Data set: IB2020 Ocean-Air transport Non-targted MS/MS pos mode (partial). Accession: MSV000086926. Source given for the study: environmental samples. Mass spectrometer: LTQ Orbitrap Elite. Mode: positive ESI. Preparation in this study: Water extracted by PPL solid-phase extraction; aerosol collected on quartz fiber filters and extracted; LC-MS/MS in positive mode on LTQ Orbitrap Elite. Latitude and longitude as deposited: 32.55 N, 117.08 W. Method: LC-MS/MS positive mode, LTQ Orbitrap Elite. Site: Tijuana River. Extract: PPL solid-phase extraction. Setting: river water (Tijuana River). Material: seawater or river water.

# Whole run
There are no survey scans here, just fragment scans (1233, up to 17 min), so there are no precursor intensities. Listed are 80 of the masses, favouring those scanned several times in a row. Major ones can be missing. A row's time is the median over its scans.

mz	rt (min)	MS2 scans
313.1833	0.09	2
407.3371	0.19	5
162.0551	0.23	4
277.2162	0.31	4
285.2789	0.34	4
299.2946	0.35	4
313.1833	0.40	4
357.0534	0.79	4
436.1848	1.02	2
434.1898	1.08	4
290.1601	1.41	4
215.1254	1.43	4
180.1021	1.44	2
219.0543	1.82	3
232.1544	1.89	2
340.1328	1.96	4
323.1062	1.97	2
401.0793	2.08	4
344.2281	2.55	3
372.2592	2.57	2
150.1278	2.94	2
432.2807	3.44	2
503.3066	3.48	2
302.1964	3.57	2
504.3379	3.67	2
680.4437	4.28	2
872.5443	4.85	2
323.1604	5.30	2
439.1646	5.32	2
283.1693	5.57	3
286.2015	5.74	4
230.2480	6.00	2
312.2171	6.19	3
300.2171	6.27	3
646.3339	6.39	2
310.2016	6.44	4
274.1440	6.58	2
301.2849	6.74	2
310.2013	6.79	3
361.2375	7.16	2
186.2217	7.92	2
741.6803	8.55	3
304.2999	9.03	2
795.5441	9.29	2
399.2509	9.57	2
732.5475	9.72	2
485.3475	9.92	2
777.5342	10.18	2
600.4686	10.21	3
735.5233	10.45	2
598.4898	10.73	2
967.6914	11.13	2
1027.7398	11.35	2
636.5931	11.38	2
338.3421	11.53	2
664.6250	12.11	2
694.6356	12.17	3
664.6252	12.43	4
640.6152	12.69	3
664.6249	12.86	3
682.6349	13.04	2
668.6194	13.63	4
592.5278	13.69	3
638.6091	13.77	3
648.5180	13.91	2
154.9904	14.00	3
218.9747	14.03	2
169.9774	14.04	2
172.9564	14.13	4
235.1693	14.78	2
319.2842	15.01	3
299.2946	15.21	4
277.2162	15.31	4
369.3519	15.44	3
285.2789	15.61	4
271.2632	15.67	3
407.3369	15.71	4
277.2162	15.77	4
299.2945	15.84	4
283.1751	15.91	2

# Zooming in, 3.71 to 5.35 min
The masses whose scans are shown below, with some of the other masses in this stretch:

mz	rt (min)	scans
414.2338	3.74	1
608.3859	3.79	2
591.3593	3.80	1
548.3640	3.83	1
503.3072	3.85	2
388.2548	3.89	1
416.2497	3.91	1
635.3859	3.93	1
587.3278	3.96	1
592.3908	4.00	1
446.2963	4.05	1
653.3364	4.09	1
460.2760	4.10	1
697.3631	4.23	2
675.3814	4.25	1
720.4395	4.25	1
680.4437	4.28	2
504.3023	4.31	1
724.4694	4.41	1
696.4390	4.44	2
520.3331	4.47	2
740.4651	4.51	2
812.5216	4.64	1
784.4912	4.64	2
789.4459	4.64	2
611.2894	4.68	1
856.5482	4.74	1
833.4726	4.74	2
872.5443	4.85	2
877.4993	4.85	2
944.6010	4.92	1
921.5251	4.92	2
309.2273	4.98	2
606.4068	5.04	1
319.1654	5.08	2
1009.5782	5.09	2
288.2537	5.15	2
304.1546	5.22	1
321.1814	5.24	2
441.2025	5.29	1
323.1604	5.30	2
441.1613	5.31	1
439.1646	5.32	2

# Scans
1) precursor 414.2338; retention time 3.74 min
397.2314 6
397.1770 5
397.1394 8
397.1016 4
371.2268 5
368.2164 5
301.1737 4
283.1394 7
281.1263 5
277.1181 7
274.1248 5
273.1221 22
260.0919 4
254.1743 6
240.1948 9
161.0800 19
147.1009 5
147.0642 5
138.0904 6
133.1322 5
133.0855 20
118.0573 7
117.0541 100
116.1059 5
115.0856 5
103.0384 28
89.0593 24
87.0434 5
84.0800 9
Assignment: Ion C17H36NO10+, likely [M+NH4]+ of C17H32O10; structure open. Class: Carboxylic acids and derivatives.
Candidates for C17H32O10 [M+NH4]+, with the chance of each:
COC(=O)CCOCCOCCOCCOCCOCCOCC(=O)OC: 19%
COC(=O)CCOCCOCCOCCOCCOCCOCCC(=O)O: 9%
CCOC(=O)COCCOCCOCCOCCOCCOCC(=O)OC (in silico): 8%
none of these: 64%
Peaks:
m/z 371.2268 C16H35O9+ (HNCO lost)
m/z 254.1743 C14H24NO3+
m/z 240.1948 C14H26NO2+
m/z 161.0800 C7H13O4+
m/z 147.1009 C7H15O3+
m/z 147.0642 C6H11O4+
m/z 133.0855 C6H13O3+
m/z 117.0541 C5H9O3+
m/z 103.0384 C4H7O3+
m/z 89.0593 C4H9O2+
m/z 87.0434 C4H7O2+

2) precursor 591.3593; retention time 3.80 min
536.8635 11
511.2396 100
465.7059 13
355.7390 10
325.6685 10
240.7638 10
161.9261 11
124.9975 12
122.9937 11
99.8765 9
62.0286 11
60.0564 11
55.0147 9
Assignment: Ion formula probably C26H55O14+. This scan alone may not settle the call.

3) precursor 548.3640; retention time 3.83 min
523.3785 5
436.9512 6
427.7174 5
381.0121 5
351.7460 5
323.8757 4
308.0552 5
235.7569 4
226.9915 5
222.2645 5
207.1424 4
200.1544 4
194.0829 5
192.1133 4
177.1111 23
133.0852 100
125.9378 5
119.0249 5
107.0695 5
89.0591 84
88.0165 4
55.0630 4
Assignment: Ion formula probably C24H54NO12+. This spectrum alone may not be enough to confirm it.
Peaks:
m/z 177.1111 C8H17O4+
m/z 133.0852 C6H13O3+
m/z 107.0695 C4H11O3+
m/z 89.0591 C4H9O2+

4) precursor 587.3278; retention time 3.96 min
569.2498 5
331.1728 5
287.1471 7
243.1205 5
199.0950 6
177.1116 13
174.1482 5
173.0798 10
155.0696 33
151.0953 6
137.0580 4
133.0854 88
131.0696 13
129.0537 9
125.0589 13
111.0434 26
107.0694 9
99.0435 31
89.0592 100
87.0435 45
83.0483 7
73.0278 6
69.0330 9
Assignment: Ion C26H51O14+, likely [M+H]+ of C26H50O14; structure open.
Candidates for C26H50O14 [M+H]+, with the chance of each:
OCCOCCOCCOCCOCCOC1COC2C(OCCOCCOCCOCCOCCO)COC12 (in silico): 9%
O=C(CCCCC(=O)OCCOCCOCCOCCOCCO)OCCOCCOCCOCCOCCO (in silico): 4%
none of these: 87%
Peaks:
m/z 287.1471 C14H23O6+
m/z 199.0950 C10H15O4+
m/z 177.1116 C8H17O4+
m/z 173.0798 C8H13O4+
m/z 155.0696 C8H11O3+
m/z 151.0953 C6H15O4+
m/z 133.0854 C6H13O3+
m/z 131.0696 C6H11O3+
m/z 129.0537 C6H9O3+
m/z 125.0589 C7H9O2+
m/z 111.0434 C6H7O2+
m/z 107.0694 C4H11O3+
m/z 99.0435 C5H7O2+
m/z 89.0592 C4H9O2+
m/z 87.0435 C4H7O2+
m/z 83.0483 C5H7O+
m/z 73.0278 C3H5O2+
m/z 69.0330 C4H5O+

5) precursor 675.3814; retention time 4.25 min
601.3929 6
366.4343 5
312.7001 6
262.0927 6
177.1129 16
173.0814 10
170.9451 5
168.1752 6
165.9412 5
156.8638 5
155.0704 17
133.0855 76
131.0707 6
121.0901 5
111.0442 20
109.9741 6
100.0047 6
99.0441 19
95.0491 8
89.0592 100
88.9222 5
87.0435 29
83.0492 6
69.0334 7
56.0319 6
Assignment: Ion formula probably C30H59O16+.
Candidates for C30H58O16 [M+H]+, with the chance of each:
OCCOCCOCCOCCOCCOCCOC1COC2C(OCCOCCOCCOCCOCCOCCO)COC12 (in silico): 7%
OCCOCCOCCOCCOCCOCCOCCOC1COC2C(OCCOCCOCCOCCOCCO)COC12 (in silico): 4%
none of these: 89%
Peaks:
m/z 155.0704 C8H11O3+
m/z 133.0855 C6H13O3+
m/z 111.0442 C6H7O2+
m/z 99.0441 C5H7O2+
m/z 95.0491 C6H7O+
m/z 89.0592 C4H9O2+
m/z 87.0435 C4H7O2+
m/z 83.0492 C5H7O+
m/z 69.0334 C4H5O+

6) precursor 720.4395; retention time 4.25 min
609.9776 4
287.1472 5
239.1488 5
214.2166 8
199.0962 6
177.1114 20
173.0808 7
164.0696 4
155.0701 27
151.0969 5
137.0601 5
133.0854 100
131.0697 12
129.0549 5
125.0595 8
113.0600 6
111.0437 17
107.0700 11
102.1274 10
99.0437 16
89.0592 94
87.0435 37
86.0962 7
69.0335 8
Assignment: Low-mass fragments fit 155.0701 C8H11O3+, 151.0969 C7H11N4+, 133.0854 C6H13O3+, 131.0697 C6H11O3+, 125.0595 C7H9O2+, 111.0437 C6H7O2+, 107.0700 C4H11O3+, 102.1274 C6H16N+, 99.0437 C5H7O2+, 89.0592 C4H9O2+, 87.0435 C4H7O2+, 86.0962 C5H12N+, 69.0335 C4H5O+. Often a marker: 133.0854 (polyethylene glycol unit), 89.0592 (polyethylene glycol unit); isomers are possible.

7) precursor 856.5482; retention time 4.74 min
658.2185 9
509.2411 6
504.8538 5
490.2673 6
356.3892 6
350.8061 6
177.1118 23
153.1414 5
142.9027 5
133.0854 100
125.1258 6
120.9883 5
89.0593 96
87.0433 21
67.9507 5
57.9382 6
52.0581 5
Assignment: Ion formula probably C38H82NO19+.
Candidates for C38H78O19 [M+NH4]+, with the chance of each:
CCC(CO)(COCCOCCOCCOCCOCCOCCOCCOCCO)COCCOCCOCCOCCOCCOCCOCCOCCO (in silico): 8%
OCCOCCOCCOCCOCCOCCOCCOCCOCCCCOCCOCCOCCOCCOCCOCCOCCOCCOCCO: 4%
none of these: 88%
Peaks:
m/z 509.2411 C19H41O15+
m/z 177.1118 C8H17O4+
m/z 133.0854 C6H13O3+
m/z 89.0593 C4H9O2+
m/z 87.0433 C4H7O2+

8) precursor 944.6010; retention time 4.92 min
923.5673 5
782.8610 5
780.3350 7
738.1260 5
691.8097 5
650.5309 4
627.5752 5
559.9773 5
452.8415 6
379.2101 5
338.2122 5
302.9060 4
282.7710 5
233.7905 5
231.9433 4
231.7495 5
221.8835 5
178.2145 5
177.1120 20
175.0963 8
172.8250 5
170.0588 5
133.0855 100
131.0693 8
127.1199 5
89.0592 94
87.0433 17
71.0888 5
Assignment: Ion formula probably C42H90NO21+.
Peaks:
m/z 379.2101 C21H31O6+
m/z 177.1120 C8H17O4+
m/z 175.0963 C8H15O4+
m/z 170.0588 C11H8NO+
m/z 133.0855 C6H13O3+
m/z 131.0693 C6H11O3+
m/z 89.0592 C4H9O2+
m/z 87.0433 C4H7O2+

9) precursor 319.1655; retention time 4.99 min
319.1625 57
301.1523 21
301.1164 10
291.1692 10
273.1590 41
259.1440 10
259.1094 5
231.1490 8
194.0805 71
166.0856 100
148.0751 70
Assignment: Ion C17H23N2O4+, likely [M+H]+ of C17H22N2O4; structure open.
Peaks:
m/z 319.1625 C17H23N2O4+ (precursor)
m/z 301.1523 C17H21N2O3+ (H2O lost)
m/z 291.1692 C16H23N2O3+ (CO lost)
m/z 273.1590 C16H21N2O2+ (CH2O2 lost)
m/z 231.1490 C14H19N2O+ (C3H4O3 lost)
m/z 194.0805 C10H12NO3+
m/z 166.0856 C9H12NO2+
m/z 148.0751 C9H10NO+

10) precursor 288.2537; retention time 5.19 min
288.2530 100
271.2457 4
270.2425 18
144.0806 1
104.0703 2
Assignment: Ion C16H34NO3+, likely [M+H]+ of C16H33NO3; structure open.
Candidates for C16H33NO3 [M+H]+, with the chance of each:
carboxymethyl-(2-hydroxydodecyl)-dimethylazanium, CCCCCCCCCCC(O)C[N+](C)(C)CC(=O)[O-]: 14%
3-[2-hydroxydodecyl(methyl)amino]propanoic acid, CCCCCCCCCCC(O)CN(C)CCC(=O)O: 3%
3-hydroxy-N-(2-hydroxyethyl)tetradecanamide, CCCCCCCCCCCC(O)CC(=O)NCCO (in silico): 3%
none of these: 80%
Peaks:
m/z 288.2530 C16H34NO3+ (precursor)
m/z 270.2425 C16H32NO2+ (H2O lost)
m/z 104.0703 C4H10NO2+

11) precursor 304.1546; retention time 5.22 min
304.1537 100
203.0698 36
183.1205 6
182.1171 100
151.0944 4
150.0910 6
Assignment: Tentatively Cocaine, COC(=O)C1C(OC(=O)c2ccccc2)CC2CCC1N2C (C17H21NO4, [M+H]+).
Candidates for C17H21NO4 [M+H]+, with the chance of each:
Cocaine, COC(=O)C1C(OC(=O)c2ccccc2)CC2CCC1N2C: 65%
COC(=O)C1(OC(=O)c2ccccc2)CC2CCC(C1)N2C: 4%
none of these: 31%
Peaks:
m/z 304.1537 C17H22NO4+ (precursor)
m/z 203.0698 C12H11O3+
m/z 182.1171 C10H16NO2+
m/z 150.0910 C9H12NO+

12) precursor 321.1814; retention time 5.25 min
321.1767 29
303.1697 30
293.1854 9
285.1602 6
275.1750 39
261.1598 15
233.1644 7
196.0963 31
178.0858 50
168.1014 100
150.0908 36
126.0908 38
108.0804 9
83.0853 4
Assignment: Ion C17H25N2O4+, likely [M+H]+ of C17H24N2O4; structure open.
Peaks:
m/z 321.1767 C17H25N2O4+ (precursor)
m/z 303.1697 C17H23N2O3+ (H2O lost)
m/z 293.1854 C16H25N2O3+ (CO lost)
m/z 275.1750 C16H23N2O2+ (CH2O2 lost)
m/z 233.1644 C14H21N2O+ (C3H4O3 lost)
m/z 196.0963 C10H14NO3+
m/z 178.0858 C10H12NO2+
m/z 168.1014 C9H14NO2+
m/z 150.0908 C9H12NO+
m/z 126.0908 C7H12NO+
m/z 108.0804 C7H10N+
m/z 83.0853 C6H11+

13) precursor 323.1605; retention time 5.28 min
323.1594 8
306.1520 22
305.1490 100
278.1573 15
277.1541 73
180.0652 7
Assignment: Ion C16H23N2O5+, likely [M+H]+ of C16H22N2O5; structure open.
Peaks:
m/z 323.1594 C16H23N2O5+ (precursor)
m/z 305.1490 C16H21N2O4+ (H2O lost)
m/z 277.1541 C15H21N2O3+ (CH2O2 lost)
m/z 180.0652 C9H10NO3+

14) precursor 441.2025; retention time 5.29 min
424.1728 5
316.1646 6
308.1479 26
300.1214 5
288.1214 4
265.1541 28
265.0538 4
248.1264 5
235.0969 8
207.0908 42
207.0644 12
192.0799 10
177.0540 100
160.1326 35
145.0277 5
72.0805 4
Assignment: Likely Diferuloyl putrescine, COc1cc(C=CC(=O)NCCCCNC(=O)C=Cc2ccc(O)c(OC)c2)ccc1O (C24H28N2O6, [M+H]+).
Candidates for C24H28N2O6 [M+H]+, with the chance of each:
Diferuloyl putrescine, COc1cc(C=CC(=O)NCCCCNC(=O)C=Cc2ccc(O)c(OC)c2)ccc1O: 71%
COc1cc(C=CC(=O)N(CCCCN)C(=O)C=Cc2ccc(O)c(OC)c2)ccc1O: 15%
none of these: 14%
Peaks:
m/z 424.1728 C24H26NO6+ (NH3 lost)
m/z 308.1479 C16H22NO5+
m/z 300.1214 C17H18NO4+
m/z 288.1214 C16H18NO4+
m/z 265.1541 C14H21N2O3+
m/z 248.1264 C14H18NO3+
m/z 207.0908 C14H11N2+
m/z 207.0644 C11H11O4+
m/z 192.0799 C14H10N+
m/z 177.0540 C10H9O3+ feruloyl acylium
m/z 160.1326 C8H18NO2+
m/z 145.0277 C9H5O2+
m/z 72.0805 C4H10N+

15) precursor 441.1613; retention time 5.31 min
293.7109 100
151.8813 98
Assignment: Ion formula probably C22H24ClN6O2+. What was isolated is the M+2 isotope of that ion.

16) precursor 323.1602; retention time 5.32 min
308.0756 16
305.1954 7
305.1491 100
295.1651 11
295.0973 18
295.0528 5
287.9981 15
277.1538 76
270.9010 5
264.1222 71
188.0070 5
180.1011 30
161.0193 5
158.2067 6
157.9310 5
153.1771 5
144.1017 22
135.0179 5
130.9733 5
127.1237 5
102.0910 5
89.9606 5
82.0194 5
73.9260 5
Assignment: The ion is C16H23N2O5+.
Peaks:
m/z 305.1491 C16H21N2O4+ (H2O lost)
m/z 277.1538 C15H21N2O3+ (CH2O2 lost)
m/z 264.1222 C14H18NO4+ (C2H5NO lost)
m/z 180.1011 C10H14NO2+
m/z 161.0193 C4H5N2O5+
m/z 144.1017 C7H14NO2+
m/z 102.0910 C5H12NO+

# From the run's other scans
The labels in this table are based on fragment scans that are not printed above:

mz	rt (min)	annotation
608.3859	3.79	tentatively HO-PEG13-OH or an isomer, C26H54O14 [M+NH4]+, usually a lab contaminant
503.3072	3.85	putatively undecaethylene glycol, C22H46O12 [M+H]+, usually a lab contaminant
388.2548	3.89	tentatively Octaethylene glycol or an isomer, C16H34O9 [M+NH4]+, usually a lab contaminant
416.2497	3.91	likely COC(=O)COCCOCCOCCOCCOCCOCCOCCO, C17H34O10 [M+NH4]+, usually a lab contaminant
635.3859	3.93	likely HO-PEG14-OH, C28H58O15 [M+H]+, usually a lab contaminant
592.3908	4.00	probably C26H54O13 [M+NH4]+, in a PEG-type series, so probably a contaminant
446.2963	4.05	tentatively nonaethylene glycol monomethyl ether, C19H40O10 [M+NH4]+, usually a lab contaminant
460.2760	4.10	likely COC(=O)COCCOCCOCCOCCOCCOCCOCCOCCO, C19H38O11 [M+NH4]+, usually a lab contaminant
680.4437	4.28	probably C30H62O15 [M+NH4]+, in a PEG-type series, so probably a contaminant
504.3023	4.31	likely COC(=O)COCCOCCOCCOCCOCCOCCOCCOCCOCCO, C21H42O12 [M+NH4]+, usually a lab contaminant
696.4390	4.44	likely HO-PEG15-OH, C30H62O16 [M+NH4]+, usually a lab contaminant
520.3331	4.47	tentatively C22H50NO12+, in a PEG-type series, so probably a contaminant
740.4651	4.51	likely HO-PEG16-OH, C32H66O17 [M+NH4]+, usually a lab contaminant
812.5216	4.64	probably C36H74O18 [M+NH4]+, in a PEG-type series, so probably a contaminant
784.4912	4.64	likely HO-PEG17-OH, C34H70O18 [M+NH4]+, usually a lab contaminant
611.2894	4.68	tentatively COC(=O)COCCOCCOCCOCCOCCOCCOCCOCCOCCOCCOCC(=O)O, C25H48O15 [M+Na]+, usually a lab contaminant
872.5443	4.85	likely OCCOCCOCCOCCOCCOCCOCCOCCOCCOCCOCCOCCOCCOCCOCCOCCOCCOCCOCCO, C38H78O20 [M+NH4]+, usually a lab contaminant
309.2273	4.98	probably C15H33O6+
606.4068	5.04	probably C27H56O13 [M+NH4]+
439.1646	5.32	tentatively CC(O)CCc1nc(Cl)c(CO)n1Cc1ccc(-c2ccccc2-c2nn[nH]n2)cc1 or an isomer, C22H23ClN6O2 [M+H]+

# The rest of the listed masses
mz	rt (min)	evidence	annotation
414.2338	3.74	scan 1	probably C17H32O10 [M+NH4]+
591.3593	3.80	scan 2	tentatively C26H55O14+, in a PEG-type series, so probably a contaminant
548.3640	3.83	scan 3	tentatively C24H54NO12+, in a PEG-type series, so probably a contaminant
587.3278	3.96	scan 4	probably C26H50O14 [M+H]+
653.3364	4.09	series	probably a PEG-type polymer or detergent, one of a series 44.026 Da apart in neutral mass
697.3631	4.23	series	probably a PEG-type polymer or detergent, one of a series 44.026 Da apart in neutral mass
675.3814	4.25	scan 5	tentatively C30H59O16+
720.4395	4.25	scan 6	unlabelled
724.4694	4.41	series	probably a PEG-type polymer or detergent, one of a series 44.026 Da apart in neutral mass
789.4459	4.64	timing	probably [M+Na]+ of the molecule that gives 784.4912 (likely HO-PEG17-OH), usually a lab contaminant
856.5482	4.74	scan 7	tentatively C38H82NO19+, in a PEG-type series, so probably a contaminant
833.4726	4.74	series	probably a PEG-type polymer or detergent, one of a series 44.026 Da apart in neutral mass
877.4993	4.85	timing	probably [M+Na]+ of the molecule that gives 872.5443 (C38H78O20), usually a lab contaminant
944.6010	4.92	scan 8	tentatively C42H90NO21+
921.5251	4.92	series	probably a PEG-type polymer or detergent, one of a series 44.026 Da apart in neutral mass
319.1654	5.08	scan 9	probably C17H22N2O4 [M+H]+
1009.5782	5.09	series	probably a PEG-type polymer or detergent, one of a series 44.026 Da apart in neutral mass
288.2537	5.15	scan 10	probably C16H33NO3 [M+H]+
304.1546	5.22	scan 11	tentatively Cocaine, C17H21NO4 [M+H]+
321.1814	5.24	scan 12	probably C17H24N2O4 [M+H]+
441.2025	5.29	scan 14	likely Diferuloyl putrescine, C24H28N2O6 [M+H]+
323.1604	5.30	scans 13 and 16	probably C16H22N2O5 [M+H]+
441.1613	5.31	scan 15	perhaps an isotope peak of C22H24ClN6O2+

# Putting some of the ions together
- At 4.64 min, 2 masses probably come from one molecule, likely HO-PEG17-OH (C34H70O18), usually a lab contaminant: 784.4912 [M+NH4]+ and 789.4459 [M+Na]+.
- At 4.85 min, 2 masses probably come from one molecule, likely OCCOCCOCCOCCOCCOCCOCCOCCOCCOCCOCCOCCOCCOCCOCCOCCOCCOCCOCCO (C38H78O20), usually a lab contaminant: 872.5443 [M+NH4]+ and 877.4993 [M+Na]+.